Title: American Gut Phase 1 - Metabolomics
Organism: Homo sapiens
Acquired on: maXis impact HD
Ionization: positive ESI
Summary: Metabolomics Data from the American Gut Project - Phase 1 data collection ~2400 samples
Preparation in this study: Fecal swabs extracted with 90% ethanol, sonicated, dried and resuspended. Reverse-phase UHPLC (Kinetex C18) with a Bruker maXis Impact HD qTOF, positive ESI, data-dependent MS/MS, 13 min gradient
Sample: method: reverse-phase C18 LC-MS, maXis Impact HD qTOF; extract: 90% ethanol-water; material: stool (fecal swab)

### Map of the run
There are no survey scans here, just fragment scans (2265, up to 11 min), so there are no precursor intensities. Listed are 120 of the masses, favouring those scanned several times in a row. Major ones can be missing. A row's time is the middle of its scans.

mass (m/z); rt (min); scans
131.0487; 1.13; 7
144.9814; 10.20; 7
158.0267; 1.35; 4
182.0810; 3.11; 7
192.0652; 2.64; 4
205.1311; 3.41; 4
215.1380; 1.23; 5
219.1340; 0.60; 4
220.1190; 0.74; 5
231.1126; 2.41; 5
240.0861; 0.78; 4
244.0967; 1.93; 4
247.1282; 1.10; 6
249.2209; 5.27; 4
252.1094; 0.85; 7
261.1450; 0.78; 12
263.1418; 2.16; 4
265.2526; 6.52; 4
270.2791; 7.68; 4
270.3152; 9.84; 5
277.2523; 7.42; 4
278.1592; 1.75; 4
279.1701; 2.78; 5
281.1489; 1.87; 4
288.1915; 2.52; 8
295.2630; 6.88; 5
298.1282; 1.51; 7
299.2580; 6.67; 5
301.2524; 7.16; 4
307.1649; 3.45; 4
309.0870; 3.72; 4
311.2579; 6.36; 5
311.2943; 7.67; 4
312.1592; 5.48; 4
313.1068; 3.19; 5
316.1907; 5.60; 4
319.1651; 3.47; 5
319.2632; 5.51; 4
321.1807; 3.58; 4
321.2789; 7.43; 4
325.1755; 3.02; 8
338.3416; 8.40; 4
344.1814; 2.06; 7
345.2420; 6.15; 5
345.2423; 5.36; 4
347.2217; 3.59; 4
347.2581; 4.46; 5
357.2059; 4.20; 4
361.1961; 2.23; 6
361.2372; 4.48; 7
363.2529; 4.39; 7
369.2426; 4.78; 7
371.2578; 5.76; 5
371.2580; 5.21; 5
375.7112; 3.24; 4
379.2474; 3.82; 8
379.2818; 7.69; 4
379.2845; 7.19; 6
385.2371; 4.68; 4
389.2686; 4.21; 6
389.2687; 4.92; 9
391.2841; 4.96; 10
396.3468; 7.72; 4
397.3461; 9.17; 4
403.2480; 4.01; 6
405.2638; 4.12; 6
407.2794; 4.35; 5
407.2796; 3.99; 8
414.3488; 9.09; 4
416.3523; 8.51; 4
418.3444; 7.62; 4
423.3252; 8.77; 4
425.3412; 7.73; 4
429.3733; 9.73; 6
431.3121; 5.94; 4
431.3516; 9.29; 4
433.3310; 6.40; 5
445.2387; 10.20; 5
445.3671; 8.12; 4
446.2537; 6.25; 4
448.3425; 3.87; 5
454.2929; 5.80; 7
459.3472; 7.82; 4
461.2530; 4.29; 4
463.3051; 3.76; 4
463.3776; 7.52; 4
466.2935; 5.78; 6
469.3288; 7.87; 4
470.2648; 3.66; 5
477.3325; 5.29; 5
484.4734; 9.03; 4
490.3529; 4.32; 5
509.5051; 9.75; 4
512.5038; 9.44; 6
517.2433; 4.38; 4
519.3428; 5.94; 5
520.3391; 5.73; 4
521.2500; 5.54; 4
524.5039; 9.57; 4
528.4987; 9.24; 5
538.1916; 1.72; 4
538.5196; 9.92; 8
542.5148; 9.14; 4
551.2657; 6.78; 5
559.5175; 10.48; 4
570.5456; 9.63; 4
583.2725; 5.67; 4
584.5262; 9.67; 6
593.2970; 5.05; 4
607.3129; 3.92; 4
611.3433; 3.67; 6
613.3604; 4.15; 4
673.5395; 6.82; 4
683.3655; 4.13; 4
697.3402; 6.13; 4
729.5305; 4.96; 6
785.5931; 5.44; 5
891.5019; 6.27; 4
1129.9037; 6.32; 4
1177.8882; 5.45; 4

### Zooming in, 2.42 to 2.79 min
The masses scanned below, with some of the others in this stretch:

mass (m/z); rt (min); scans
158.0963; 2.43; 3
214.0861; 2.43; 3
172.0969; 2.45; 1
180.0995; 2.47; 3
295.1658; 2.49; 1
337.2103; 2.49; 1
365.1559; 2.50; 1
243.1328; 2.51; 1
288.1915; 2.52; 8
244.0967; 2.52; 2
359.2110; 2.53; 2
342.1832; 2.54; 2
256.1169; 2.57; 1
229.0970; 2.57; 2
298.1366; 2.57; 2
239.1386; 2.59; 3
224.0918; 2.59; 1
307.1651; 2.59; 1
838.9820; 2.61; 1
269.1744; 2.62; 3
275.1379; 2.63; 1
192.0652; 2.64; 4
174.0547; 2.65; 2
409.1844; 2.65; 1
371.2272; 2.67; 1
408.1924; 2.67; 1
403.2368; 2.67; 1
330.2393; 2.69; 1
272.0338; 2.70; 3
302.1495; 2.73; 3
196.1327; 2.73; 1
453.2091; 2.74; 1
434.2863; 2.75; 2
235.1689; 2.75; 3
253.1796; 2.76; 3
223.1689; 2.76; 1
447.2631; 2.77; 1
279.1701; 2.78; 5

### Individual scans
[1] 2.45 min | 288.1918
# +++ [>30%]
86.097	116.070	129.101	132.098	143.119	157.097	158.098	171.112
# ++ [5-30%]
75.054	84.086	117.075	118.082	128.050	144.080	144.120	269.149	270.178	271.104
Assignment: C13H26N3O4+; most likely C13H25N3O4 as [M+H]+. No structure assigned.

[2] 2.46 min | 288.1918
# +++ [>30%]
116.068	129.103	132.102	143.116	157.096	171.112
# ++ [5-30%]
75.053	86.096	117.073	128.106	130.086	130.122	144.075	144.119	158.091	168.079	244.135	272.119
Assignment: C13H26N3O4+; most likely C13H25N3O4 as [M+H]+. No structure assigned.
Peaks:
  86.096 C5H12N+
  128.106 C7H14NO+
  129.103 C6H13N2O+
  130.086 C6H12NO2+
  130.122 C7H16NO+
  132.102 C6H14NO2+
  157.096 C7H13N2O2+
  158.091 C6H12N3O2+
  171.112 C8H15N2O2+
Chance of each structure for C13H25N3O4 [M+H]+:
  Gly-Val-Leu, CC(C)CC(NC(=O)C(NC(=O)CN)C(C)C)C(=O)O 0.16
  Gly-Leu-Val, CC(C)CC(NC(=O)CN)C(=O)NC(C(=O)O)C(C)C 0.11
  Gly-Val-Ile, CCC(C)C(NC(=O)C(NC(=O)CN)C(C)C)C(=O)O 0.09
  Gly-Ile-Val, CCC(C)C(NC(=O)CN)C(=O)NC(C(=O)O)C(C)C 0.07
  other 0.57

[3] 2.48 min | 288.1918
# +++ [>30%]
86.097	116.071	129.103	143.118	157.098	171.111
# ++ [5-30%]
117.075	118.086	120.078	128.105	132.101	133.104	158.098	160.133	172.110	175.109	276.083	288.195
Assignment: C13H26N3O4+; most likely C13H25N3O4 as [M+H]+. No structure assigned.
Peaks:
  86.097 C5H12N+
  116.071 C5H10NO2+
  118.086 C5H12NO2+
  132.101 C6H14NO2+
  143.118 C7H15N2O+
  160.133 C8H18NO2+
  175.109 C10H13N3+•
Chance of each structure for C13H25N3O4 [M+H]+:
  Gly-Ile-Val, CCC(C)C(NC(=O)CN)C(=O)NC(C(=O)O)C(C)C 0.17
  Gly-Leu-Val, CC(C)CC(NC(=O)CN)C(=O)NC(C(=O)O)C(C)C 0.09
  Gly-Val-Ile, CCC(C)C(NC(=O)C(NC(=O)CN)C(C)C)C(=O)O 0.03
  other 0.71

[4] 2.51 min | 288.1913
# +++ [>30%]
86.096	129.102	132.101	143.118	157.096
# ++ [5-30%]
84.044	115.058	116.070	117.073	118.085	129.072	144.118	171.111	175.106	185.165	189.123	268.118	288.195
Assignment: C13H26N3O4+; most likely C13H25N3O4 as [M+H]+. No structure assigned.
Peaks:
  84.044 C4H6NO+
  86.096 C5H12N+
  116.070 C5H10NO2+
  129.102 C6H13N2O+
  132.101 C6H14NO2+
  143.118 C7H15N2O+
  157.096 C7H13N2O2+
  185.165 C10H21N2O+
  189.123 C8H17N2O3+ loss of C5H9NO
Chance of each structure for C13H25N3O4 [M+H]+:
  Gly-Val-Leu, CC(C)CC(NC(=O)C(NC(=O)CN)C(C)C)C(=O)O 0.16
  Gly-Leu-Val, CC(C)CC(NC(=O)CN)C(=O)NC(C(=O)O)C(C)C 0.11
  Gly-Val-Ile, CCC(C)C(NC(=O)C(NC(=O)CN)C(C)C)C(=O)O 0.09
  Gly-Ile-Val, CCC(C)C(NC(=O)CN)C(=O)NC(C(=O)O)C(C)C 0.07
  other 0.57

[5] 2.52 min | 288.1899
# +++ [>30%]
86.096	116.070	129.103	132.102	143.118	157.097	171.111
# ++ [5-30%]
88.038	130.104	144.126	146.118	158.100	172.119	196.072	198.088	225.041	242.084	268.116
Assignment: C13H26N3O4+; most likely C13H25N3O4 as [M+H]+. No structure assigned.
Peaks:
  86.096 C5H12N+
  116.070 C5H10NO2+
  129.103 C6H13N2O+
  132.102 C6H14NO2+
  143.118 C7H15N2O+
  157.097 C7H13N2O2+
Chance of each structure for C13H25N3O4 [M+H]+:
  Gly-Val-Leu, CC(C)CC(NC(=O)C(NC(=O)CN)C(C)C)C(=O)O 0.16
  Gly-Leu-Val, CC(C)CC(NC(=O)CN)C(=O)NC(C(=O)O)C(C)C 0.11
  Gly-Val-Ile, CCC(C)C(NC(=O)C(NC(=O)CN)C(C)C)C(=O)O 0.09
  Gly-Ile-Val, CCC(C)C(NC(=O)CN)C(=O)NC(C(=O)O)C(C)C 0.07
  other 0.57

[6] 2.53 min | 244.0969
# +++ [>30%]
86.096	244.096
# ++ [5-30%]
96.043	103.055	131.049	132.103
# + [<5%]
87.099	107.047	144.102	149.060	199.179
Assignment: Tentative composition C14H14NO3+. A better scan would help confirm this.

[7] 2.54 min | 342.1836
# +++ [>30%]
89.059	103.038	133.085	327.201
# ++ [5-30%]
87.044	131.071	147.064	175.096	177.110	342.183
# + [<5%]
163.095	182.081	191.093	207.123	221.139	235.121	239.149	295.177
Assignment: Likely magnesium adduct ion: MgC18H28N3S+.

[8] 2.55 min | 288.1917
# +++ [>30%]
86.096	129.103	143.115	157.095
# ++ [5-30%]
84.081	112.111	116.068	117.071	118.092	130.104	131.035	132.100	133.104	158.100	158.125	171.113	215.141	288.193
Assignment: Composition C13H26N3O4+; not identified further. A better scan would help confirm this.

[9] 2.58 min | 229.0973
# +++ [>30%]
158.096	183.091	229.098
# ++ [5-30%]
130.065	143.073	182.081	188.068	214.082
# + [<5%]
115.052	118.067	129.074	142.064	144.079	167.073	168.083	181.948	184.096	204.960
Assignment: Tentative composition C13H13N2O2+.
Peaks:
  130.065 C9H8N+ loss of C4H5NO2
  142.064 C10H8N+ loss of C3H5NO2
  158.096 C11H12N+ loss of C2HNO2
  183.091 C12H11N2+ loss of CH2O2
  229.098 C13H13N2O2+ precursor

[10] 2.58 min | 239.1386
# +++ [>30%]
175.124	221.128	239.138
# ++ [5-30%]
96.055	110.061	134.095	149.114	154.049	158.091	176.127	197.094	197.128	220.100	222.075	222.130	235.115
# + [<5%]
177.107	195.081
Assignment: Composition C12H19N2O3+; not identified further.
Peaks:
  134.095 C9H12N+
  154.049 C7H8NO3+ loss of C5H11N
  175.124 C11H15N2+ loss of CH2O2 + H2O
  197.128 C10H17N2O2+ loss of C2H2O
  221.128 C12H17N2O2+ loss of H2O
  239.138 C12H19N2O3+ precursor

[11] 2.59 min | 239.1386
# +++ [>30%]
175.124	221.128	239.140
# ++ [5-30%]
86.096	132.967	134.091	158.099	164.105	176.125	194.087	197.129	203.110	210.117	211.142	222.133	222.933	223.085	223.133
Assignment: Composition C12H19N2O3+; not identified further.
Peaks:
  86.096 C5H12N+
  175.124 C11H15N2+ loss of CH2O2 + H2O
  197.129 C10H17N2O2+ loss of C2H2O
  221.128 C12H17N2O2+ loss of H2O
  239.140 C12H19N2O3+ precursor

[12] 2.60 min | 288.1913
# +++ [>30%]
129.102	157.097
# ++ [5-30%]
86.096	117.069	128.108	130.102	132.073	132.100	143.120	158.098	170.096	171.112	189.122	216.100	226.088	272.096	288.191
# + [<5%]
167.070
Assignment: C13H26N3O4+; most likely C13H25N3O4 as [M+H]+. No structure assigned. A better scan would help confirm this.
Peaks:
  86.096 C5H12N+
  117.069 C9H9+
  128.108 C7H14NO+
  129.102 C6H13N2O+
  157.097 C7H13N2O2+
  170.096 C12H12N+
  171.112 C8H15N2O2+
  288.191 C13H26N3O4+ precursor
Chance of each structure for C13H25N3O4 [M+H]+:
  Gly-Val-Leu, CC(C)CC(NC(=O)C(NC(=O)CN)C(C)C)C(=O)O 0.14
  Gly-Leu-Val, CC(C)CC(NC(=O)CN)C(=O)NC(C(=O)O)C(C)C 0.10
  Gly-Val-Ile, CCC(C)C(NC(=O)C(NC(=O)CN)C(C)C)C(=O)O 0.08
  Gly-Ile-Val, CCC(C)C(NC(=O)CN)C(=O)NC(C(=O)O)C(C)C 0.06
  other 0.62

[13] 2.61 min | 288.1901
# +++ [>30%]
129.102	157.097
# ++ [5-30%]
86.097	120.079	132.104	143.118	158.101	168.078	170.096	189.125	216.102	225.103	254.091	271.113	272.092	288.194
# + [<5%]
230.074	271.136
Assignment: C13H26N3O4+; most likely C13H25N3O4 as [M+H]+. No structure assigned. A better scan would help confirm this.
Peaks:
  86.097 C5H12N+
  129.102 C6H13N2O+
  143.118 C7H15N2O+
  157.097 C7H13N2O2+
  168.078 C9H12O3+•
  170.096 C12H12N+
  288.194 C13H26N3O4+ precursor
Chance of each structure for C13H25N3O4 [M+H]+:
  Gly-Val-Leu, CC(C)CC(NC(=O)C(NC(=O)CN)C(C)C)C(=O)O 0.13
  Gly-Leu-Val, CC(C)CC(NC(=O)CN)C(=O)NC(C(=O)O)C(C)C 0.09
  Gly-Val-Ile, CCC(C)C(NC(=O)C(NC(=O)CN)C(C)C)C(=O)O 0.08
  Gly-Ile-Val, CCC(C)C(NC(=O)CN)C(=O)NC(C(=O)O)C(C)C 0.06
  other 0.64

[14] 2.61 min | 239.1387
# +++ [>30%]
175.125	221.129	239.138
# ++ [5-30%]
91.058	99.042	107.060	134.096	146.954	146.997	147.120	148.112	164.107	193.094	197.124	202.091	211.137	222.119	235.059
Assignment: Composition C12H19N2O3+; not identified further.

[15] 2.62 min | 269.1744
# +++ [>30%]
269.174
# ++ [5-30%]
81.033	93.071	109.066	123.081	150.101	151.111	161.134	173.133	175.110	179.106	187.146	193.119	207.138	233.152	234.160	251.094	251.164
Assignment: Composition C15H25O4+; not identified further.

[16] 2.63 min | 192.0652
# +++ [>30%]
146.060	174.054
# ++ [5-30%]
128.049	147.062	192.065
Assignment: [M+H]+ of C10H9NO3, probably (2-oxo-2,3-dihydro-1H-indol-3-yl)acetic acid, O=C(O)CC1C(O)=Nc2ccccc21. Class: Indoles and derivatives.
Peaks:
  128.049 C9H6N+ loss of CH2O2 + H2O
  146.060 C9H8NO+ loss of CH2O2
  174.054 C10H8NO2+ loss of H2O
  192.065 C10H10NO3+ precursor
Chance of each structure for C10H9NO3 [M+H]+:
  (2-oxo-2,3-dihydro-1H-indol-3-yl)acetic acid, O=C(O)CC1C(O)=Nc2ccccc21 0.78
  4-hydroxy-1,2-dihydroquinoline-2-carboxylic acid, O=C(O)C1C=C(O)c2ccccc2N1 0.03
  other 0.19

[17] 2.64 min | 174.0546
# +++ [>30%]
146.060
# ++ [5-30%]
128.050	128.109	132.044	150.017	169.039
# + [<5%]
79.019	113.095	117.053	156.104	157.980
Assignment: Appears at about the same time as scan 16, and the two masses fit one molecule, C10H9NO3, as [M+H]+ there and [M+H-H2O]+ here. That would make the ion C10H8NO2+.
Peaks:
  132.044 C8H6NO+ loss of C2H2O
  146.060 C9H8NO+ loss of CO
Chance of each structure:
  N-Phenylmaleimide, O=C1C=CC(=O)N1c1ccccc1 as [M+H]+ 0.08
  (2-oxo-2,3-dihydro-1H-indol-3-yl)acetic acid, O=C(O)CC1C(O)=Nc2ccccc21 as [M+H-H2O]+ 0.05
  other 0.87

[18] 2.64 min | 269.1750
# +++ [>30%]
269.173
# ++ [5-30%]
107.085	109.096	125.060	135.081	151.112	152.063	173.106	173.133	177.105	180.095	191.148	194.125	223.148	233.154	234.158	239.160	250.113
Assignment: Composition C15H25O4+; not identified further. A better scan would help confirm this.

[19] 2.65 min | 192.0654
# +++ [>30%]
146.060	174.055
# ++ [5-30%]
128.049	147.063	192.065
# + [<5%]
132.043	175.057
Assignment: [M+H]+ of C10H9NO3, probably (2-oxo-2,3-dihydro-1H-indol-3-yl)acetic acid, O=C(O)CC1C(O)=Nc2ccccc21. Class: Indoles and derivatives.
Peaks:
  128.049 C9H6N+ loss of CH2O2 + H2O
  146.060 C9H8NO+ loss of CH2O2
  174.055 C10H8NO2+ loss of H2O
  192.065 C10H10NO3+ precursor
Chance of each structure for C10H9NO3 [M+H]+:
  (2-oxo-2,3-dihydro-1H-indol-3-yl)acetic acid, O=C(O)CC1C(O)=Nc2ccccc21 0.78
  4-hydroxy-1,2-dihydroquinoline-2-carboxylic acid, O=C(O)C1C=C(O)c2ccccc2N1 0.03
  other 0.19

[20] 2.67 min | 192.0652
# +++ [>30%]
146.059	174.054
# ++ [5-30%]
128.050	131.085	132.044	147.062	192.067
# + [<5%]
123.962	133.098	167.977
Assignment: C10H10NO3+; most likely C10H9NO3 as [M+H]+. No structure assigned. A better scan would help confirm this.
Peaks:
  128.050 C9H6N+ loss of CH2O2 + H2O
  132.044 C8H6NO+ loss of C2H4O2
  146.059 C9H8NO+ loss of CH2O2
  174.054 C10H8NO2+ loss of H2O
  192.067 C10H10NO3+ precursor
Chance of each structure for C10H9NO3 [M+H]+:
  (2-oxo-2,3-dihydro-1H-indol-3-yl)acetic acid, O=C(O)CC1C(O)=Nc2ccccc21 0.20
  3-oxo-2,4-dihydro-1H-quinoline-2-carboxylic acid, O=C(O)C1Nc2ccccc2CC1=O 0.06
  2-oxo-1,2,3,4-tetrahydroquinoline-4-carboxylic acid, O=C(O)C1CC(O)=Nc2ccccc21 0.03
  5-hydroxyindole-3-acetic acid, O=C(O)Cc1c[nH]c2ccc(O)cc12 0.03
  other 0.68

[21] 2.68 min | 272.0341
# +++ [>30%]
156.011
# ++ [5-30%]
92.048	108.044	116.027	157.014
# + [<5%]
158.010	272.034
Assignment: [M+H]+ of C9H10N4O2S2; best candidate, uncertain: sulfamethizole, Cc1nnc(NS(=O)(=O)c2ccc(N)cc2)s1. The selected precursor is its M+1 isotope peak.

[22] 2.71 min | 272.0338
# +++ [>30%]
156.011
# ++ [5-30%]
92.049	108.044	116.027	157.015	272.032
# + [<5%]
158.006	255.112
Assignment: By mass alone: 92.049 C6H6N+. Tentative formulas, best first: C9H10N3O5S+, score 0.34.

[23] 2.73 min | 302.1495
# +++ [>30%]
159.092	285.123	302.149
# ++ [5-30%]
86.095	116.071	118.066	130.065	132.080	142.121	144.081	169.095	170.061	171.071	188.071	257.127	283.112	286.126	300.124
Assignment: Likely trp-pro, NC(Cc1c[nH]c2ccccc12)C(=O)N1CCCC1C(=O)O or a close isomer (C16H19N3O3, [M+H]+). Class: Carboxylic acids and derivatives.
Peaks:
  116.071 C5H10NO2+
  130.065 C9H8N+
  132.080 C9H10N+
  144.081 C10H10N+
  159.092 C10H11N2+
  188.071 C11H10NO2+
  257.127 C15H17N2O2+ loss of CH3NO
  285.123 C16H17N2O3+ loss of NH3
  302.149 C16H20N3O3+ precursor

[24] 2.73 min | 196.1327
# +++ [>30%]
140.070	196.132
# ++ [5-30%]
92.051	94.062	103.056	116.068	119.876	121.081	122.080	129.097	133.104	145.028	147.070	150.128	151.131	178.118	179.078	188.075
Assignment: Composition C11H18NO2+; not identified further.

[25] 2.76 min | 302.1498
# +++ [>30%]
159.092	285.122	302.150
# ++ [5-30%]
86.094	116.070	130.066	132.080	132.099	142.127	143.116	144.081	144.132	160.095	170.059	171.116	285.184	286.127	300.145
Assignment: Likely trp-pro, NC(Cc1c[nH]c2ccccc12)C(=O)N1CCCC1C(=O)O or a close isomer (C16H19N3O3, [M+H]+). Class: Carboxylic acids and derivatives. A better scan would help confirm this.
Peaks:
  116.070 C5H10NO2+
  132.080 C9H10N+
  144.081 C10H10N+
  159.092 C10H11N2+
  170.059 C11H8NO+
  171.116 C13H15+
  285.122 C16H17N2O3+ loss of NH3
  302.150 C16H20N3O3+ precursor

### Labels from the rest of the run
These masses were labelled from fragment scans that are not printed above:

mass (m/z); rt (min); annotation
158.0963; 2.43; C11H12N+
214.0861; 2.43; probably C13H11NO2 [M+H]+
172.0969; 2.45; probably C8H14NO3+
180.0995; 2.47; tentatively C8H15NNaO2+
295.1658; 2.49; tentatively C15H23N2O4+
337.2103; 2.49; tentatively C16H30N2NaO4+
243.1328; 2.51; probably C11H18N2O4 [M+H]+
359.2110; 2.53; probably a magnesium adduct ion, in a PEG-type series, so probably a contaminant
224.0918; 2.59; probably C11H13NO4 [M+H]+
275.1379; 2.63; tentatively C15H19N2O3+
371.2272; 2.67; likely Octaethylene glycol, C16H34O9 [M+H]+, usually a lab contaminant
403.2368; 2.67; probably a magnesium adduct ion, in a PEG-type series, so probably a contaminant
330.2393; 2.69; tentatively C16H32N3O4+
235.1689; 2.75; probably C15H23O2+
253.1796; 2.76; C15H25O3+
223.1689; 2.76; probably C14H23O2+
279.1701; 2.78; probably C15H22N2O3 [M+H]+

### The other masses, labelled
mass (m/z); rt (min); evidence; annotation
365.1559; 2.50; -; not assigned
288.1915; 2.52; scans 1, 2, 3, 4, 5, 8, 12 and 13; probably C13H25N3O4 [M+H]+
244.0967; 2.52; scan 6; tentatively C14H14NO3+
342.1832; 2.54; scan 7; probably a magnesium adduct ion
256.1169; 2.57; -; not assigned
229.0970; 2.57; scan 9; tentatively C13H13N2O2+
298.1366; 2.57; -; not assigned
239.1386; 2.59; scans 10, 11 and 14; C12H19N2O3+
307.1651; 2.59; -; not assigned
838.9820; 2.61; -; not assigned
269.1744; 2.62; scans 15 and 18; probably C15H25O4+
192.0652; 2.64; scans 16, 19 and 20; likely (2-oxo-2,3-dihydro-1H-indol-3-yl)acetic acid, C10H9NO3 [M+H]+
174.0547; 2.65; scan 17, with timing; probably [M+H-H2O]+ of the molecule that gives 192.0652 (likely (2-oxo-2,3-dihydro-1H-indol-3-yl)acetic acid)
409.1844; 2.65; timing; probably [M+K]+ of the molecule that gives 371.2272 (likely Octaethylene glycol), usually a lab contaminant
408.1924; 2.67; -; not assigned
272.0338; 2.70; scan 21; perhaps an isotope peak of C9H11N4O2S2+
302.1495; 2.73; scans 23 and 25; likely trp-pro or an isomer, C16H19N3O3 [M+H]+
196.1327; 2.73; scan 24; probably C11H18NO2+
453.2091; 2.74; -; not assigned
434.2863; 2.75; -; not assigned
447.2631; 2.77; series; probably a PEG-type polymer or detergent, one of a series 44.026 Da apart in neutral mass

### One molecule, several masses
- At 2.64 min, 2 masses probably come from one molecule, likely (2-oxo-2,3-dihydro-1H-indol-3-yl)acetic acid (C10H9NO3): 192.0652 [M+H]+ and 174.0547 [M+H-H2O]+.
- At 2.67 min, 2 masses probably come from one molecule, likely Octaethylene glycol (C16H34O9), usually a lab contaminant: 371.2272 [M+H]+ and 409.1844 [M+K]+.